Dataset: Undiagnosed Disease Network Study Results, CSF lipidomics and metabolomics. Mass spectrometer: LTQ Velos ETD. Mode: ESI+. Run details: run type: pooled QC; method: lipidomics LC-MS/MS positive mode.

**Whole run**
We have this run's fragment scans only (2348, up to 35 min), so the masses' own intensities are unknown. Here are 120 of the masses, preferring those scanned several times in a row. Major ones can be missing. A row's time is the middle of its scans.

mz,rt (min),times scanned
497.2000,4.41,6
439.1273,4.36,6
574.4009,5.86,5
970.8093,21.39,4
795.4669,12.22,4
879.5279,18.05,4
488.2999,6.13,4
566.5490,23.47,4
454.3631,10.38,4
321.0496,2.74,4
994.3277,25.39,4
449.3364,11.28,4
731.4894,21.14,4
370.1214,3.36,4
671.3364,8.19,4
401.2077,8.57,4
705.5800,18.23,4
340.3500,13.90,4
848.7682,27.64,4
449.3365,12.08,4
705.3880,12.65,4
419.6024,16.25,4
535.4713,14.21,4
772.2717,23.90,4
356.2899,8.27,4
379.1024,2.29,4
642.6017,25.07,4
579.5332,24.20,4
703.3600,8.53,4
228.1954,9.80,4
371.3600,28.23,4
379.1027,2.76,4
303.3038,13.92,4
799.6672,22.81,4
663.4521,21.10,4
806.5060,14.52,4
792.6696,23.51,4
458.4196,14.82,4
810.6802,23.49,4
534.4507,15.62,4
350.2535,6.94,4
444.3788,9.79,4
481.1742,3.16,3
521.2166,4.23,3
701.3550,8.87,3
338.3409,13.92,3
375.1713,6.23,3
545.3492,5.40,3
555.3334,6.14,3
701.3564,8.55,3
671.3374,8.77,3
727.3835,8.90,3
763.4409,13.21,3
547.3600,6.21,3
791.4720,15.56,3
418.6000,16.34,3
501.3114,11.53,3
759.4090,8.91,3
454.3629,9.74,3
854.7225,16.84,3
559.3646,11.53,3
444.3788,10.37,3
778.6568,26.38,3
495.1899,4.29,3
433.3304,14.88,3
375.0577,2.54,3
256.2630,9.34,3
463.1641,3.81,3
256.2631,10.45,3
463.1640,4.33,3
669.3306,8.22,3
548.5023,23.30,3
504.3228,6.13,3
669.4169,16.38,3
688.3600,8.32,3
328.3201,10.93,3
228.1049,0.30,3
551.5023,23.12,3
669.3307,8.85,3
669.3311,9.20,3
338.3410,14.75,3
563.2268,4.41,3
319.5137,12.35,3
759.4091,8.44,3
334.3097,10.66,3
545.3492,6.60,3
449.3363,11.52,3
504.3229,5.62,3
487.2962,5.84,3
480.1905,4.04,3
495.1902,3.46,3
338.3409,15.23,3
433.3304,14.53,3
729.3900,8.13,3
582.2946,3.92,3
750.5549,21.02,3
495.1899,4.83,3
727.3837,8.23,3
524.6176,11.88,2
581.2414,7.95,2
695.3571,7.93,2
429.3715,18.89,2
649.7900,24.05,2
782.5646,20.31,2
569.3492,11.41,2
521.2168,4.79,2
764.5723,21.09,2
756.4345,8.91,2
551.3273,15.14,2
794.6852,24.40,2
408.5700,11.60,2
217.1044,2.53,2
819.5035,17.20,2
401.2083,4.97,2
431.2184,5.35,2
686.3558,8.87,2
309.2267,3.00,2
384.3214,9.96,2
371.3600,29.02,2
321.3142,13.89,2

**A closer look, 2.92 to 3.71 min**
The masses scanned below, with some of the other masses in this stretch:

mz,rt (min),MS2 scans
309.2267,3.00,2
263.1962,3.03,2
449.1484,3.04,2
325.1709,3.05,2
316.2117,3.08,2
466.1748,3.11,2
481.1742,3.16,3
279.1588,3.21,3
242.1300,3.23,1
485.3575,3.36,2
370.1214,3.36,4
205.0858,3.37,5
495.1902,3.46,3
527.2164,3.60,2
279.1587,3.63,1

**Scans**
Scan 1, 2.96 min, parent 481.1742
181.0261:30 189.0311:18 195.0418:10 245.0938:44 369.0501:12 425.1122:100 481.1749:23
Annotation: Neutral losses: C4H8 to 425.1122. Formula candidates: C20H35O9P2+, score 0.43; C25H31NaO6P+, score 0.17. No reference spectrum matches.

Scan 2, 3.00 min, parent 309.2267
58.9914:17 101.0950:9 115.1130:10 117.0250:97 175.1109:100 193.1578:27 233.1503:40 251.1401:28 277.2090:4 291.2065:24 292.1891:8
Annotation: Best ion formula, uncertain: C15H33O6+. A better scan would help confirm this. Some main peaks are unassigned, so the spectrum may be mixed.

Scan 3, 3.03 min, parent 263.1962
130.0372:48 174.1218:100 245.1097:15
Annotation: The ion is C12H27N2O4+. A better scan would help confirm this. Some main peaks are unassigned, so the spectrum may be mixed.

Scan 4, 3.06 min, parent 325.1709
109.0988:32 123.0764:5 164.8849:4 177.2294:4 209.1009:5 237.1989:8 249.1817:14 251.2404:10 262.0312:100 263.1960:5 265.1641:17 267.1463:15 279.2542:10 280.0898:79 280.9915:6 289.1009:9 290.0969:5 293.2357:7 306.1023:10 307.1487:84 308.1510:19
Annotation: The ion is C20H22FN2O+. A better scan would help confirm this. Some main peaks are unassigned, so the spectrum may be mixed.

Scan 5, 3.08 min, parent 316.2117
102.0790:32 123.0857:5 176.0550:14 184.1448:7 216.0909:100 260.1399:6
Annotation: The ion is C16H30NO5+. A better scan would help confirm this. Some main peaks are unassigned, so the spectrum may be mixed.

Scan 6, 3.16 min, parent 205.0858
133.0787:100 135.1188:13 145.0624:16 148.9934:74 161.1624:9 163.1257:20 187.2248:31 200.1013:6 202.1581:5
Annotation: Best ion formula, uncertain: C12H13O3+. A better scan would help confirm this. Some main peaks are unassigned, so the spectrum may be mixed.

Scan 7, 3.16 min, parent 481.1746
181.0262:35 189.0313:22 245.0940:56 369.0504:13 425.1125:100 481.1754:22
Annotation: Neutral losses: C4H8 to 425.1125. Formula candidates: C20H35O9P2+, score 0.14. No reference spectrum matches.

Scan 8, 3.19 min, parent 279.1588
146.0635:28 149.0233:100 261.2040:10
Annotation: [M+H]+ of C16H22O4; a weak lead is Dibutyl phthalate, CCCCOC(=O)c1ccccc1C(=O)OCCCC or something close to it. Confidence 0.53. Likely class: Benzene and substituted derivatives.
Assigned peaks: 149.0233 C8H5O3+ (loss of C8H18O)

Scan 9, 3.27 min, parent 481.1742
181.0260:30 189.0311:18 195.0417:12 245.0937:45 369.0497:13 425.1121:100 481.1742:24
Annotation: Neutral losses: C4H8 to 425.1121. Formula candidates: C20H35O9P2+, score 0.77; C25H31NaO6P+, score 0.20. If right, neutral C20H34O9P2, [M+H]+. Assuming C20H35O9P2+: fragment formulas: 425.1121 C16H27O9P2+, 369.0497 C12H19O9P2+, 245.0937 C11H18O4P+, 195.0417 C6H12O5P+, 189.0311 C7H10O4P+, 181.0260 C5H10O5P+. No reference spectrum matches.

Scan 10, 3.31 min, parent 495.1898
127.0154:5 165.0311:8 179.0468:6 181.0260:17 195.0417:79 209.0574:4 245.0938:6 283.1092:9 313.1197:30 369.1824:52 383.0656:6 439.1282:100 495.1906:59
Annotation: Neutral losses: C4H8 to 439.1282. Formula candidates: C21H37O9P2+, score 0.88. If right, neutral C21H36O9P2, [M+H]+. Assuming C21H37O9P2+: peaks explained: 439.1282 C17H29O9P2+, 383.0656 C13H21O9P2+, 369.1824 C19H30O5P+, 313.1197 C15H22O5P+, 283.1092 C14H20O4P+, 245.0938 C11H18O4P+, 209.0574 C7H14O5P+, 195.0417 C6H12O5P+, 181.0260 C5H10O5P+, 179.0468 C6H12O4P+, 165.0311 C5H10O4P+, 127.0154 C2H8O4P+. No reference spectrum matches.

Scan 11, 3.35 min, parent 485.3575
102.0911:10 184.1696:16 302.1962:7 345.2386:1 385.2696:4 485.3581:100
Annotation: The ion is C26H49N2O6+. Confidence 1.00. Likely class: Piperidines.
Assigned peaks: 102.0911 C5H12NO+; 184.1696 C11H22NO+; 302.1962 C15H28NO5+ (loss of C11H21NO); 345.2386 C17H33N2O5+ (loss of C9H16O); 385.2696 C20H37N2O5+ (loss of C6H12O); 485.3581 precursor

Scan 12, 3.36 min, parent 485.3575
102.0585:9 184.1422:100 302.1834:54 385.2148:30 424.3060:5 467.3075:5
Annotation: The ion is C26H49N2O6+. A better scan would help confirm this. Some main peaks are unassigned, so the spectrum may be mixed.

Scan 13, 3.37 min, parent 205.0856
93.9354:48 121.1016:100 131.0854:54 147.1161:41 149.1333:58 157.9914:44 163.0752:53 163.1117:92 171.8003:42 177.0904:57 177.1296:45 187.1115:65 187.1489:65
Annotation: Best ion formula, uncertain: C12H13O3+.

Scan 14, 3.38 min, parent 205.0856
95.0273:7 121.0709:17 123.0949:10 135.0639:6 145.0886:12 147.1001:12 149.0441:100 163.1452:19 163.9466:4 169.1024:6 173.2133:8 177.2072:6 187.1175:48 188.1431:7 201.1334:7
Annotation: Best ion formula, uncertain: C12H13O3+. A better scan would help confirm this. Some main peaks are unassigned, so the spectrum may be mixed.

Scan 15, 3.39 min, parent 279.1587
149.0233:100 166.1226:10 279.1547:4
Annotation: [M+H]+ of C16H22O4; a weak lead is Dibutyl phthalate, CCCCOC(=O)c1ccccc1C(=O)OCCCC or something close to it. Confidence 0.52. Likely class: Benzene and substituted derivatives.
Assigned peaks: 149.0233 C8H5O3+ (loss of C8H18O)

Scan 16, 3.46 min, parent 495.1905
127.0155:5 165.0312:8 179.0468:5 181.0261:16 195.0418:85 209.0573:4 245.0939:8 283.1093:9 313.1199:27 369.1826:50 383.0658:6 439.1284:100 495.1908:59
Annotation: Neutral losses: C4H8 to 439.1284. Formula candidates: C21H37O9P2+, score 0.45. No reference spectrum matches.

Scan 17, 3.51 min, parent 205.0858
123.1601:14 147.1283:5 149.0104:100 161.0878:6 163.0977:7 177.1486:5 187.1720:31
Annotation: Best ion formula, uncertain: C12H13O3+. A better scan would help confirm this. Some main peaks are unassigned, so the spectrum may be mixed.

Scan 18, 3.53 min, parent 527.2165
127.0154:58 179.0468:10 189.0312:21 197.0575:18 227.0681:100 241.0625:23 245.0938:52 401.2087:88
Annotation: Likely formula C22H40O10P2 ([M+H]+, ion C22H41O10P2+). Confidence 0.81.
Chance of each structure for C22H40O10P2 [M+H]+: COP(=O)(OC)OCC(CO)(CO)COP(=O)(OC)Oc1ccc(C(C)(C)C)cc1C(C)(C)C (in silico) 0.14; other 0.86
Assigned peaks: 127.0154 C2H8O4P+; 179.0468 C6H12O4P+; 189.0312 C7H10O4P+; 197.0575 C6H14O5P+; 227.0681 C7H16O6P+; 241.0625 C11H14O4P+; 245.0938 C11H18O4P+; 401.2087 C20H34O6P+ (loss of C2H7O4P)

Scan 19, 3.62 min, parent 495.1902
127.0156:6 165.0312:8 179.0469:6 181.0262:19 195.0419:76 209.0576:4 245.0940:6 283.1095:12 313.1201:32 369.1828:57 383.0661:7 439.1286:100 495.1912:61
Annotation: Neutral losses: C4H8 to 439.1286. Formula candidates: C21H37O9P2+, score 0.59. If right, neutral C21H36O9P2, [M+H]+. Assuming C21H37O9P2+: fragments: 439.1286 C17H29O9P2+, 383.0661 C13H21O9P2+, 369.1828 C19H30O5P+, 313.1201 C15H22O5P+, 283.1095 C14H20O4P+, 245.0940 C11H18O4P+, 209.0576 C7H14O5P+, 195.0419 C6H12O5P+, 181.0262 C5H10O5P+, 179.0469 C6H12O4P+, 165.0312 C5H10O4P+, 127.0156 C2H8O4P+. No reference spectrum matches.

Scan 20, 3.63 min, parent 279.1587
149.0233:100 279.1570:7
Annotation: [M+H]+ of C16H22O4; a weak lead is Dibutyl phthalate, CCCCOC(=O)c1ccccc1C(=O)OCCCC or something close to it. Confidence 0.53. Likely class: Benzene and substituted derivatives.
Assigned peaks: 149.0233 C8H5O3+ (loss of C8H18O); 279.1570 precursor

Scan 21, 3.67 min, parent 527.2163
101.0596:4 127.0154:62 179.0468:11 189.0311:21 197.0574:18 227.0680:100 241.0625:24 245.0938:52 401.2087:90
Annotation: Likely formula C22H40O10P2 ([M+H]+, ion C22H41O10P2+). Confidence 0.81.
Chance of each structure for C22H40O10P2 [M+H]+: COP(=O)(OC)OCC(CO)(CO)COP(=O)(OC)Oc1ccc(C(C)(C)C)cc1C(C)(C)C (in silico) 0.14; other 0.86
Assigned peaks: 101.0596 C5H9O2+; 127.0154 C2H8O4P+; 179.0468 C6H12O4P+; 189.0311 C7H10O4P+; 197.0574 C6H14O5P+; 227.0680 C7H16O6P+; 241.0625 C11H14O4P+; 245.0938 C11H18O4P+; 401.2087 C20H34O6P+ (loss of C2H7O4P)

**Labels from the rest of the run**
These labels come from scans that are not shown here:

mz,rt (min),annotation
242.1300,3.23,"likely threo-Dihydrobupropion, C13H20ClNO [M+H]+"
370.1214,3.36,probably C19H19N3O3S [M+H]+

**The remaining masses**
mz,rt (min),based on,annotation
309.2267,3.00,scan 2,tentatively C15H33O6+ (the spectrum may be mixed)
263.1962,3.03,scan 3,probably C12H27N2O4+ (the spectrum may be mixed)
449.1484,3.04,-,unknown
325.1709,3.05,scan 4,probably C20H22FN2O+ (the spectrum may be mixed)
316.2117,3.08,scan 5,probably C16H30NO5+ (the spectrum may be mixed)
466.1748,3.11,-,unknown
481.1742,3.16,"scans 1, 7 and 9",unknown
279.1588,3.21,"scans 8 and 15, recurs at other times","tentatively Dibutyl phthalate or an isomer, C16H22O4 [M+H]+, usually a lab contaminant (perhaps background, or a peak's tail)"
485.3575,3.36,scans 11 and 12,C26H49N2O6+
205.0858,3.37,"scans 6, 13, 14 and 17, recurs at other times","tentatively C12H13O3+ (the spectrum may be mixed) (perhaps background, or a peak's tail)"
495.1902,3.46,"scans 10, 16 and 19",unknown
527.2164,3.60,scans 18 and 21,probably C22H40O10P2 [M+H]+
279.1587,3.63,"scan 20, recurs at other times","tentatively Dibutyl phthalate or an isomer, C16H22O4 [M+H]+, usually a lab contaminant (perhaps background, or a peak's tail)"